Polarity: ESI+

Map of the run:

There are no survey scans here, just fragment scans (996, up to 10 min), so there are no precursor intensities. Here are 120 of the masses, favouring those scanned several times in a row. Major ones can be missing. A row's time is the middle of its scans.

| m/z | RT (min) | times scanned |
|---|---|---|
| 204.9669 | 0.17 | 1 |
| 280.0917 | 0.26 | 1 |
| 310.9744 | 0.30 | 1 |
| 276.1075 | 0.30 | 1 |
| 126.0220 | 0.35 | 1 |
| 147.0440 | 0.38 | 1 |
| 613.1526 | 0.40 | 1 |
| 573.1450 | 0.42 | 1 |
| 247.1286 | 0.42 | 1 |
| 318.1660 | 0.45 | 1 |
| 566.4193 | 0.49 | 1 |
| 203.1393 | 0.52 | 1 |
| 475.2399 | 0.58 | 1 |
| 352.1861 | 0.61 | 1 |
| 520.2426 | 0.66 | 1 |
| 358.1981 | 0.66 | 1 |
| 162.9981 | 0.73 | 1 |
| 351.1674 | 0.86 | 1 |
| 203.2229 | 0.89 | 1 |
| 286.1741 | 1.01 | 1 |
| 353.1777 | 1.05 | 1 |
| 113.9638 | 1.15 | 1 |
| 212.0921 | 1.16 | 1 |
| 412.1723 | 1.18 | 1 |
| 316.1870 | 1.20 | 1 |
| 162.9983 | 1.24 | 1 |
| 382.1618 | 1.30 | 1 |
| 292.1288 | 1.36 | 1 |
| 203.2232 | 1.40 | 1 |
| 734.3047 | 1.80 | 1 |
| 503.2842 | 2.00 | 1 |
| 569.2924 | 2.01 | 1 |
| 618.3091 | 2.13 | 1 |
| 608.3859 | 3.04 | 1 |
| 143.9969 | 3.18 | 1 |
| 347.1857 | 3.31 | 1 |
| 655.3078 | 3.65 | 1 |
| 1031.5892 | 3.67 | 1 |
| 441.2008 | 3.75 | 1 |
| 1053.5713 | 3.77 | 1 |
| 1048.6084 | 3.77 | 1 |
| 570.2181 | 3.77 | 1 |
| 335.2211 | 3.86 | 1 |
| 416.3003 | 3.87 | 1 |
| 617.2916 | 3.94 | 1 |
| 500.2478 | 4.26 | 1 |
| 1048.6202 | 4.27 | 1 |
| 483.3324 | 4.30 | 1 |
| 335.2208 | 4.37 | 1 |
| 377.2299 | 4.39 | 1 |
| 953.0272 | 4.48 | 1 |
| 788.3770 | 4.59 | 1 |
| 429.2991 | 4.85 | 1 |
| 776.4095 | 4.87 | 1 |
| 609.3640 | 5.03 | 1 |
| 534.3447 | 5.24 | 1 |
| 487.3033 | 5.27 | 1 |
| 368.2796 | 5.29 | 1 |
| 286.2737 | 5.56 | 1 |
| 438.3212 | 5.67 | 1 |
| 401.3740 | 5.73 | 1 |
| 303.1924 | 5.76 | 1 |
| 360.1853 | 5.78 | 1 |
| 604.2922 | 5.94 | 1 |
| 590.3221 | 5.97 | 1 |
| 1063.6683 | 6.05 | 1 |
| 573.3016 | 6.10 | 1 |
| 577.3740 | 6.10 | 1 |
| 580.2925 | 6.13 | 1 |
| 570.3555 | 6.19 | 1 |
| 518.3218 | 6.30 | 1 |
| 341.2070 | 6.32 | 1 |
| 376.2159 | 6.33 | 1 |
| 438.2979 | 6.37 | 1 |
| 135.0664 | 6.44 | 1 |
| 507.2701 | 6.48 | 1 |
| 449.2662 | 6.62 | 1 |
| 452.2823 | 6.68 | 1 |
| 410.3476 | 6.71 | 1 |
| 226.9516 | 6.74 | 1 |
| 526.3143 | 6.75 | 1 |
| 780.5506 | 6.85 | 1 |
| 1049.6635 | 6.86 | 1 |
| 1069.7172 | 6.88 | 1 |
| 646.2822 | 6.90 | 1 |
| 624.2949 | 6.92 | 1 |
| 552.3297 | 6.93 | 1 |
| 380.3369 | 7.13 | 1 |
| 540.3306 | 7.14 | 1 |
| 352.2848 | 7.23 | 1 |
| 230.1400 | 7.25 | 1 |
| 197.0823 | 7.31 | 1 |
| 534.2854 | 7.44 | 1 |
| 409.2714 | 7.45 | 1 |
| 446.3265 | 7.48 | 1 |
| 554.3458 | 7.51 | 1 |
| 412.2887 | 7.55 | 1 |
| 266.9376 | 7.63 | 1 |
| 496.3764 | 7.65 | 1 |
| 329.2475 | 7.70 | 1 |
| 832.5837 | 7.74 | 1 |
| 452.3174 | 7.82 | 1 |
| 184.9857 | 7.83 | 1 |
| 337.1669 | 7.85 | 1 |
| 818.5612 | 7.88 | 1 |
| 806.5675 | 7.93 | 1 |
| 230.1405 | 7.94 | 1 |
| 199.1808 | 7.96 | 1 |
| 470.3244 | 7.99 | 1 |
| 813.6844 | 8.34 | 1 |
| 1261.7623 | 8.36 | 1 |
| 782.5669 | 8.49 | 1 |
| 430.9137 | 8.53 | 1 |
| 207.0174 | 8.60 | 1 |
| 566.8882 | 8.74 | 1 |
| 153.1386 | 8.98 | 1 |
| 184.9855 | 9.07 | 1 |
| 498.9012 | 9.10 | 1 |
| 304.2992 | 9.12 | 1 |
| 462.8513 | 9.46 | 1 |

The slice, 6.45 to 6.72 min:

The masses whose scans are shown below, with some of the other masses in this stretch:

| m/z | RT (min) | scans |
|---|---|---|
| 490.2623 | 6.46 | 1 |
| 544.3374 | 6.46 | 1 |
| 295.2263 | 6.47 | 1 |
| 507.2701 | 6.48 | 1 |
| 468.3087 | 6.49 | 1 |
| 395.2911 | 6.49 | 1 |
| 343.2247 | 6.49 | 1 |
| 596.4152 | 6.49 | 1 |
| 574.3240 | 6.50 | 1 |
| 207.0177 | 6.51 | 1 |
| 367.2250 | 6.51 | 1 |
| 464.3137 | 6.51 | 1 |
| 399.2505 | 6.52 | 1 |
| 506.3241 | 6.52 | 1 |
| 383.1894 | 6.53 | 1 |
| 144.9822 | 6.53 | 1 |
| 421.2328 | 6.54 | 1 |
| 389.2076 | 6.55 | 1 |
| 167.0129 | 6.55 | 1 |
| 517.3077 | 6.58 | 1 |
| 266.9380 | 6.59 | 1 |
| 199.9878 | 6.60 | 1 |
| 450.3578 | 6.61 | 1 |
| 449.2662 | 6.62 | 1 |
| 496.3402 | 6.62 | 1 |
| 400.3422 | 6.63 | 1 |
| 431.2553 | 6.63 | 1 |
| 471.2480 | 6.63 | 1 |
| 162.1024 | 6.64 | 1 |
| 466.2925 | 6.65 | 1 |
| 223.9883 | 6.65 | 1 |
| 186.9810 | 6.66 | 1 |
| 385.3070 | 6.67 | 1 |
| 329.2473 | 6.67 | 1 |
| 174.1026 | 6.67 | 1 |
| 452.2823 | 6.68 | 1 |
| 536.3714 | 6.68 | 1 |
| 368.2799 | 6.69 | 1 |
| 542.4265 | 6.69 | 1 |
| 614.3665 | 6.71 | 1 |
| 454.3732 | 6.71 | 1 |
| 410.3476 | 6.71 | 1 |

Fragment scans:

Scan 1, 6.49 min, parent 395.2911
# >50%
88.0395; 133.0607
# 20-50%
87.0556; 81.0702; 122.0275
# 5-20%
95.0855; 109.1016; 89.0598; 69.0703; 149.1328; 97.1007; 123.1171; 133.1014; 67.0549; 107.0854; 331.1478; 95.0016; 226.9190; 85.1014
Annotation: A weak lead: FA 18:2 amide of asparagine, C22H38N2O4, [M+H]+. Confidence 0.67.
Assigned peaks:
- 67.0549 C5H7+
- 69.0703 C5H9+
- 81.0702 C6H9+
- 85.1014 C6H13+
- 87.0556 C3H7N2O+
- 88.0395 C3H6NO2+
- 95.0855 C7H11+
- 97.1007 C7H13+
- 107.0854 C8H11+
- 109.1016 C8H13+
- 123.1171 C9H15+
- 133.0607 C4H9N2O3+
- 133.1014 C10H13+
- 149.1328 C11H17+

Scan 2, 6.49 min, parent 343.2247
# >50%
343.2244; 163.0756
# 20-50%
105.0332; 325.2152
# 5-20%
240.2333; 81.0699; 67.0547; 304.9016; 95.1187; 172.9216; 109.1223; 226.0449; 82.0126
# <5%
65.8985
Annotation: Losses from the precursor: H2O to 325.2152. Fragments with one fitting formula: 81.0699 C6H9+, 67.0547 C5H7+. Formula candidates: C20H32NaO3+, score 0.43. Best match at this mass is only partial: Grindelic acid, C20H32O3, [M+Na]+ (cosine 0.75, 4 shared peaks).

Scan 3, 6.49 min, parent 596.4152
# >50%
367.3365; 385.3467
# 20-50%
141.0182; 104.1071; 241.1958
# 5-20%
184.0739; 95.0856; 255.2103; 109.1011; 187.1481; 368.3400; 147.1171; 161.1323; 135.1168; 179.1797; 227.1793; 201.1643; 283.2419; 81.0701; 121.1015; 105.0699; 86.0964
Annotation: Ion formula probably C33H58NO8+. Confidence 0.72.
Assigned peaks:
- 81.0701 C6H9+
- 95.0856 C7H11+
- 105.0699 C8H9+
- 109.1011 C8H13+
- 121.1015 C9H13+
- 135.1168 C10H15+
- 141.0182 C6H5O4+
- 147.1171 C11H15+
- 161.1323 C12H17+
- 179.1797 C13H23+
- 187.1481 C14H19+
- 201.1643 C15H21+
- 227.1793 C17H23+
- 241.1958 C18H25+
- 255.2103 C19H27+
- 283.2419 C21H31+
- 367.3365 C27H43+
- 385.3467 C27H45O+

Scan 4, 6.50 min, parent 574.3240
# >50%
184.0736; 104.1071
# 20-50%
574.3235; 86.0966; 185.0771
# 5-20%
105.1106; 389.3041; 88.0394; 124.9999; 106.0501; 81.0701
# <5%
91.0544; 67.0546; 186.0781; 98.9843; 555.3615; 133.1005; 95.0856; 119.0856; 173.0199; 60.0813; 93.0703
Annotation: Fragments with one fitting formula: 106.0501 C3H8NO3+, 104.1071 C5H14NO+, 88.0394 C3H6NO2+, 86.0966 C5H12N+, 81.0701 C6H9+. Possible markers: 104.1071 (choline).

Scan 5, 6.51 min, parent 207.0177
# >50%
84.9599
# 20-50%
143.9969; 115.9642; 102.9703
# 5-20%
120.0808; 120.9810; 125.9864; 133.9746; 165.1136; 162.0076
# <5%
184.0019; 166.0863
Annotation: Reads as inorganic or metal-containing ion. Confidence 0.80.

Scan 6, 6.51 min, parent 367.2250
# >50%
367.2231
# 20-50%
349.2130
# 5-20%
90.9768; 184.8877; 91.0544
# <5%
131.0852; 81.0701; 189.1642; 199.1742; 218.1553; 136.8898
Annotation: Ion formula probably C17H36O6P+. May be an in-source fragment. Confidence 0.64.
Assigned peaks:
- 81.0701 C6H9+
- 91.0544 C7H7+
- 131.0852 C10H11+
- 189.1642 C14H21+
- 349.2130 C17H34O5P+ (H2O lost)
- 367.2231 C17H36O6P+ (precursor)

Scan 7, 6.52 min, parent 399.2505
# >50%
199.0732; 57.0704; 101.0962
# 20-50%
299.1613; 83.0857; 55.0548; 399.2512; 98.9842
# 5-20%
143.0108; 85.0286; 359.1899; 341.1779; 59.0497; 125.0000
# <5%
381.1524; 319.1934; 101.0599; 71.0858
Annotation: Likely Tri(butoxyethyl)phosphate, CCCCOCCOP(=O)(OCCOCCCC)OCCOCCCC (C18H39O7P, [M+H]+). Confidence 0.86.
Structure candidates for C18H39O7P [M+H]+, most likely first:
- Tri(butoxyethyl)phosphate, CCCCOCCOP(=O)(OCCOCCCC)OCCOCCCC: 0.86
- something else: 0.14
Assigned peaks:
- 55.0548 C4H7+
- 57.0704 C4H9+
- 59.0497 C3H7O+
- 83.0857 C6H11+
- 85.0286 C4H5O2+
- 98.9842 H4O4P+
- 101.0962 C6H13O+
- 125.0000 C2H6O4P+
- 143.0108 C2H8O5P+
- 199.0732 C6H16O5P+
- 299.1613 C12H28O6P+ (C6H12O lost)
- 399.2512 C18H40O7P+ (precursor)

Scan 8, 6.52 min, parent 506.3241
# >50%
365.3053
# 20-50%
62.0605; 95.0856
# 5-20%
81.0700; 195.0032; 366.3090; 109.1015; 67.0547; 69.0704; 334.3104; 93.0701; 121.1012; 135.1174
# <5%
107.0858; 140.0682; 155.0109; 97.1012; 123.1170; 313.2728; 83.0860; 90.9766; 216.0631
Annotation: LPE 20:2, C25H48NO7P, [M+H]+; lysophosphatidylethanolamine by its class-specific fragments. Double-bond position and branching are not determined.
Assigned peaks:
- 62.0605 C2H8NO+
- 67.0547 C5H7+
- 69.0704 C5H9+
- 81.0700 C6H9+
- 93.0701 C7H9+
- 95.0856 C7H11+
- 97.1012 C7H13+
- 107.0858 C8H11+
- 109.1015 C8H13+
- 121.1012 C9H13+
- 123.1170 C9H15+
- 135.1174 C10H15+
- 155.0109 C3H8O5P+
- 334.3104 C22H40NO+ (C3H9O6P lost)
- 365.3053 C23H41O3+ (C2H8NO4P lost)

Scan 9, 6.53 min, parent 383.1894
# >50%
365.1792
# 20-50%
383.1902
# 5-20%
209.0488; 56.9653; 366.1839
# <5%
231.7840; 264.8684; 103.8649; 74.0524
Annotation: Losses from the precursor: H2O to 365.1792. Formula candidates: C20H31O5S+, score 0.32.

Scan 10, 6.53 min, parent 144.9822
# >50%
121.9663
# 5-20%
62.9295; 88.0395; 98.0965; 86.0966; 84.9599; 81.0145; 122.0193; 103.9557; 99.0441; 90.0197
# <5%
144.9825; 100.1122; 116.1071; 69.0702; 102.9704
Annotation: Reads as inorganic or metal-containing ion. Confidence 0.80.

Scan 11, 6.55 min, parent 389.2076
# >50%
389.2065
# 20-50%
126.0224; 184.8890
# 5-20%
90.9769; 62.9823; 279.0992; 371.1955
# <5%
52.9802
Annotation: Ion formula probably C21H29N2O5+. Another ion of the same compound would help confirm this.

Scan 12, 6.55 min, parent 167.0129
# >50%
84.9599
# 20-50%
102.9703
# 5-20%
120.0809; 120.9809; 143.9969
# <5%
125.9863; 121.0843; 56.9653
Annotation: Reads as calcium adduct ion (CaC5H7N2O2+). Confidence 0.86.

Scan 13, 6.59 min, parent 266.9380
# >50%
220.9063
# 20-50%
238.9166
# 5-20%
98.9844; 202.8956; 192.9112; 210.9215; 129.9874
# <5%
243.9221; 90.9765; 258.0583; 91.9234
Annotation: Reads as inorganic or metal-containing ion. Confidence 0.80.

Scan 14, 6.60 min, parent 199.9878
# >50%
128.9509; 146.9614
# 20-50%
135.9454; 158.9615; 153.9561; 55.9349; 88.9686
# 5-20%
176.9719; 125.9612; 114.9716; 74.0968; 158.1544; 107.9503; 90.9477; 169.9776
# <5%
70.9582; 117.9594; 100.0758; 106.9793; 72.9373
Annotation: Reads as inorganic or metal-containing ion. Confidence 0.80.

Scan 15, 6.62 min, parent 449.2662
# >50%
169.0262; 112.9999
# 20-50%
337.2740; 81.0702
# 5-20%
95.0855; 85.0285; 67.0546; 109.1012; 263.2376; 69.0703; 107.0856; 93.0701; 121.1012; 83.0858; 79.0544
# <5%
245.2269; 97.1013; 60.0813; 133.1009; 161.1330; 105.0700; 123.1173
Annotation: [M+H]+ of C22H41O7P; a weak lead is CCCCCC=CCC=CCCCCCCCC(=O)OCC(O)COP(=O)(O)OC or something close to it. Confidence 0.52.
Assigned peaks:
- 67.0546 C5H7+
- 69.0703 C5H9+
- 79.0544 C6H7+
- 81.0702 C6H9+
- 83.0858 C6H11+
- 85.0285 C4H5O2+
- 93.0701 C7H9+
- 95.0855 C7H11+
- 97.1013 C7H13+
- 107.0856 C8H11+
- 109.1012 C8H13+
- 112.9999 CH6O4P+
- 121.1012 C9H13+
- 169.0262 C4H10O5P+
- 245.2269 C18H29+
- 263.2376 C18H31O+ (C4H11O6P lost)
- 337.2740 C21H37O3+ (CH5O4P lost)

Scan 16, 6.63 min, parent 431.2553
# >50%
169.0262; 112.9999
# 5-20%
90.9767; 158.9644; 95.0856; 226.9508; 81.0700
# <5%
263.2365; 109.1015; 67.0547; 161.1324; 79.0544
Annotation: Ion formula probably C22H40O6P+. Another ion of the same compound would help confirm this. Confidence 0.90.
Assigned peaks:
- 81.0700 C6H9+
- 95.0856 C7H11+
- 109.1015 C8H13+
- 112.9999 CH6O4P+
- 169.0262 C4H10O5P+
- 263.2365 C18H31O+ (C4H9O5P lost)

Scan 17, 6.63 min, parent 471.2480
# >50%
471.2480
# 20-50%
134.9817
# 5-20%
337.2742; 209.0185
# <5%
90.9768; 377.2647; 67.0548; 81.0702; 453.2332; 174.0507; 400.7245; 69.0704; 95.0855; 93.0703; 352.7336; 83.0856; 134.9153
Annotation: Appears at about the same time as scan 15, and together they fit one molecule, C22H41O7P, as [M+H]+ there and [M+Na]+ here. That would make the ion C22H41NaO7P+.
Structure candidates for C22H41O7P [M+Na]+, most likely first:
- CCCCCC=CCC=CCCCCCCCC(=O)OCC(O)COP(=O)(O)OC: 0.45
- CCCCCC=CCC=CCCCCCCCC(=O)OC(CO)COP(=O)(O)OC (in silico): 0.05
- something else: 0.50
Assigned peaks:
- 67.0548 C5H7+
- 69.0704 C5H9+
- 81.0702 C6H9+
- 83.0856 C6H11+
- 93.0703 C7H9+
- 95.0855 C7H11+
- 134.9817 CH5NaO4P+
- 209.0185 C4H11NaO6P+
- 337.2742 C21H37O3+ (CH4NaO4P lost)
- 471.2480 C22H41NaO7P+ (precursor)

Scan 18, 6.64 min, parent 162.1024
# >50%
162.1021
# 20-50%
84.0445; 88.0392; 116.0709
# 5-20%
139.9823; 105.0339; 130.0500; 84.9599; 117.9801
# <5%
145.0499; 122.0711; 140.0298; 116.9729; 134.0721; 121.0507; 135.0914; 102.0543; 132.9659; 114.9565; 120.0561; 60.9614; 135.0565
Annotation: The ion is C9H12N3+. A better scan would help confirm this.

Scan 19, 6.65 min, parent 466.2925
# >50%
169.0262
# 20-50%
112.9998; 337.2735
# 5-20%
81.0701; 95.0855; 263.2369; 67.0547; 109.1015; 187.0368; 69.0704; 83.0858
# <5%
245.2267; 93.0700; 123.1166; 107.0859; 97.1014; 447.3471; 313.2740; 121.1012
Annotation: Comes out with scan 15, and together they fit one molecule, C22H41O7P, as [M+H]+ there and [M+NH4]+ here. [M+NH4]+ of C22H41O7P; a weak lead is CCCCCC=CCC=CCCCCCCCC(=O)OCC(O)COP(=O)(O)OC or something close to it. Confidence 0.59. Class: Glycerophospholipids.
Assigned peaks:
- 67.0547 C5H7+
- 69.0704 C5H9+
- 81.0701 C6H9+
- 83.0858 C6H11+
- 93.0700 C7H9+
- 95.0855 C7H11+
- 109.1015 C8H13+
- 112.9998 CH6O4P+
- 169.0262 C4H10O5P+
- 187.0368 C4H12O6P+
- 245.2267 C18H29+
- 263.2369 C18H31O+
- 337.2735 C21H37O3+

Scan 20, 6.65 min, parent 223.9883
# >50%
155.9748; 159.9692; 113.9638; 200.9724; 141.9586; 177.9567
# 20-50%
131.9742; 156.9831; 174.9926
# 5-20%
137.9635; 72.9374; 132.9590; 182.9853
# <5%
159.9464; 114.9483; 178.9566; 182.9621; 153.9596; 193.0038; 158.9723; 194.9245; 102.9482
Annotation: Reads as inorganic or metal-containing ion. Confidence 0.80.

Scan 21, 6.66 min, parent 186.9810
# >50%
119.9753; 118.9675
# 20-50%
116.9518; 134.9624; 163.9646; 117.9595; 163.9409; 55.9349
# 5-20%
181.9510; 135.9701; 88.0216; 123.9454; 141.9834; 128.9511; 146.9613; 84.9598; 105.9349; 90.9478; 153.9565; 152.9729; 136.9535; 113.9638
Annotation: Reads as inorganic or metal-containing ion. Confidence 0.80.

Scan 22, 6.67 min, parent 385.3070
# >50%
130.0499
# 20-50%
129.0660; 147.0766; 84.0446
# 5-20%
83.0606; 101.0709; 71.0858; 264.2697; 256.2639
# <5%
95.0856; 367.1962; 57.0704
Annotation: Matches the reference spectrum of Gln-C16:0. Formula C21H40N2O4, ion [M+H]+, structure CCCCCCCCCCCCCCCC(=O)NC(CCC(N)=O)C(=O)O. The spectrum does not place double bonds or branches.
Assigned peaks:
- 83.0606 C4H7N2+
- 84.0446 C4H6NO+
- 95.0856 C7H11+
- 101.0709 C4H9N2O+
- 129.0660 C5H9N2O2+
- 130.0499 C5H8NO3+
- 147.0766 C5H11N2O3+
- 256.2639 C16H34NO+ (C5H7NO3 lost)

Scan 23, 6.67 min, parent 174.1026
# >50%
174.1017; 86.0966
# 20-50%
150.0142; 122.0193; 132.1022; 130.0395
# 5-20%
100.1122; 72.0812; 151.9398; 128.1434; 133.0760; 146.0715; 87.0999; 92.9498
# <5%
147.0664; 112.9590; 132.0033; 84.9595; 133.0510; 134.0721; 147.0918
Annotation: Ion formula probably C10H12N3+. A better scan would help confirm this.

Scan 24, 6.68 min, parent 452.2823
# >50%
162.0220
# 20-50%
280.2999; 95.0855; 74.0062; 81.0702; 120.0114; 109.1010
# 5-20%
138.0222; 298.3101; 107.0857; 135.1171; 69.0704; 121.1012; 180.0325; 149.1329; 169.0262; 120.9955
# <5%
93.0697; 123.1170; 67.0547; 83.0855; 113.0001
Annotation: [M+H]+ of C25H41NO4S; best candidate, uncertain: CC(=O)NC(CS(=O)CC=C(C)CCC=C(C)CCC=C(C)CCC=C(C)C)C(=O)O. Confidence 0.51.
Structure candidates for C25H41NO4S [M+H]+, most likely first:
- CC(=O)NC(CS(=O)CC=C(C)CCC=C(C)CCC=C(C)CCC=C(C)C)C(=O)O: 0.51
- something else: 0.49
Assigned peaks:
- 67.0547 C5H7+
- 69.0704 C5H9+
- 74.0062 C2H4NS+
- 81.0702 C6H9+
- 83.0855 C6H11+
- 93.0697 C7H9+
- 95.0855 C7H11+
- 107.0857 C8H11+
- 109.1010 C8H13+
- 120.0114 C3H6NO2S+
- 120.9955 C3H5O3S+
- 121.1012 C9H13+
- 123.1170 C9H15+
- 135.1171 C10H15+
- 138.0222 C3H8NO3S+
- 149.1329 C11H17+
- 162.0220 C5H8NO3S+
- 180.0325 C5H10NO4S+
- 280.2999 C19H38N+ (C6H4O4S lost)

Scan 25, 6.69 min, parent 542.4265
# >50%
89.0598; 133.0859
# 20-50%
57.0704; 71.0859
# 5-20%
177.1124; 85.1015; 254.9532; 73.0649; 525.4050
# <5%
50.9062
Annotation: [M+NH4]+ of C27H56O9; a weak lead is CCCCCCCCCCCOCCOCCOCCOCCOCCOCCOCCOCCO or something close to it. Confidence 0.60.
Assigned peaks:
- 57.0704 C4H9+
- 71.0859 C5H11+
- 73.0649 C4H9O+
- 85.1015 C6H13+
- 89.0598 C4H9O2+
- 133.0859 C6H13O3+
- 177.1124 C8H17O4+

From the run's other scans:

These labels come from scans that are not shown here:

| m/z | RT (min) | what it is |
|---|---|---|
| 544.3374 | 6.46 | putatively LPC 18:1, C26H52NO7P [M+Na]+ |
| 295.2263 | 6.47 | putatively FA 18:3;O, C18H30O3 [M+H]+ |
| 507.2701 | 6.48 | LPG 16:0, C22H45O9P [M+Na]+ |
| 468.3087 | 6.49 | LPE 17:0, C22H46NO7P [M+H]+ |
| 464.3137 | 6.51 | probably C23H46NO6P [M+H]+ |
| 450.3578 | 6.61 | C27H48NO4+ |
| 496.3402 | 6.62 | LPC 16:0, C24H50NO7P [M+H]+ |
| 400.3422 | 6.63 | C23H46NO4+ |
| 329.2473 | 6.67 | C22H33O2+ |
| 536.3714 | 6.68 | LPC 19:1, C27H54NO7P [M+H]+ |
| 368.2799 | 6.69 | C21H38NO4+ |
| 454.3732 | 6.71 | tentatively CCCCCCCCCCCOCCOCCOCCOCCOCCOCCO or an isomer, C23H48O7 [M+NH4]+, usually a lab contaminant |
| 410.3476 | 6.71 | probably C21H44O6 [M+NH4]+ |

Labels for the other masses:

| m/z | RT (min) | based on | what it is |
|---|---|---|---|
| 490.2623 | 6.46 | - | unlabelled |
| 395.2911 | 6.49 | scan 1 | tentatively FA 18:2 amide of asparagine, C22H38N2O4 [M+H]+ |
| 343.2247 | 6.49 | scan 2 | unlabelled |
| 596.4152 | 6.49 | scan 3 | tentatively C33H58NO8+ |
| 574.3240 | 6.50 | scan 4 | unlabelled |
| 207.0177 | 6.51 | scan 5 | probably an inorganic or metal-containing ion |
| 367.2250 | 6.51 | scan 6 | tentatively C17H36O6P+ |
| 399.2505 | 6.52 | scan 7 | likely Tri(butoxyethyl)phosphate, C18H39O7P [M+H]+, usually a lab contaminant |
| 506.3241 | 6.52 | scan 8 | LPE 20:2, C25H48NO7P [M+H]+ |
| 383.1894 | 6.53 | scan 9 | unlabelled |
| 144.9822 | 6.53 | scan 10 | probably an inorganic or metal-containing ion |
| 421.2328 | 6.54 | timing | probably [M+Na]+ of the molecule that gives 399.2505 (likely Tri(butoxyethyl)phosphate), usually a lab contaminant |
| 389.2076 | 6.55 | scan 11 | tentatively C21H29N2O5+ |
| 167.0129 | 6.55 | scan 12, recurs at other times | probably a calcium adduct ion (perhaps background, or a peak's tail) |
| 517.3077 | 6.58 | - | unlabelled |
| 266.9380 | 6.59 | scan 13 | probably an inorganic or metal-containing ion |
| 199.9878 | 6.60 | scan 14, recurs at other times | probably an inorganic or metal-containing ion (perhaps background, or a peak's tail) |
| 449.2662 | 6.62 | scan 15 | tentatively CCCCCC=CCC=CCCCCCCCC(=O)OCC(O)COP(=O)(O)OC or an isomer, C22H41O7P [M+H]+ |
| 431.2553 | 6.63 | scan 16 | tentatively C22H40O6P+ |
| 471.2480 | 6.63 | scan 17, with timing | probably [M+Na]+ of the molecule that gives 449.2662 (tentatively CCCCCC=CCC=CCCCCCCCC(=O)OCC(O)COP(=O)(O)OC or an isomer) |
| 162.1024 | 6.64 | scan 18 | probably C9H12N3+ |
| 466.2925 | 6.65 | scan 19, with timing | probably [M+NH4]+ of the molecule that gives 449.2662 (tentatively CCCCCC=CCC=CCCCCCCCC(=O)OCC(O)COP(=O)(O)OC or an isomer) |
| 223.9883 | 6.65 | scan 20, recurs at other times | probably an inorganic or metal-containing ion (perhaps background, or a peak's tail) |
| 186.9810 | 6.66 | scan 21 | probably an inorganic or metal-containing ion |
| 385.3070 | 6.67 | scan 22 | putatively Gln-C16:0 or an isomer, C21H40N2O4 [M+H]+ |
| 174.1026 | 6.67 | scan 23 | tentatively C10H12N3+ |
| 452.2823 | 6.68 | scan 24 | tentatively CC(=O)NC(CS(=O)CC=C(C)CCC=C(C)CCC=C(C)CCC=C(C)C)C(=O)O, C25H41NO4S [M+H]+ |
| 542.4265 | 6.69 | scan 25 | tentatively CCCCCCCCCCCOCCOCCOCCOCCOCCOCCOCCOCCO or an isomer, C27H56O9 [M+NH4]+, usually a lab contaminant |
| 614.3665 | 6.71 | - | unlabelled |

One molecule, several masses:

- At 6.52 min, 2 masses probably come from one molecule, likely Tri(butoxyethyl)phosphate (C18H39O7P), usually a lab contaminant: 399.2505 [M+H]+ and 421.2328 [M+Na]+.
- At 6.62 min, 3 masses probably come from one molecule, tentatively CCCCCC=CCC=CCCCCCCCC(=O)OCC(O)COP(=O)(O)OC or an isomer (C22H41O7P): 449.2662 [M+H]+, 471.2480 [M+Na]+ and 466.2925 [M+NH4]+.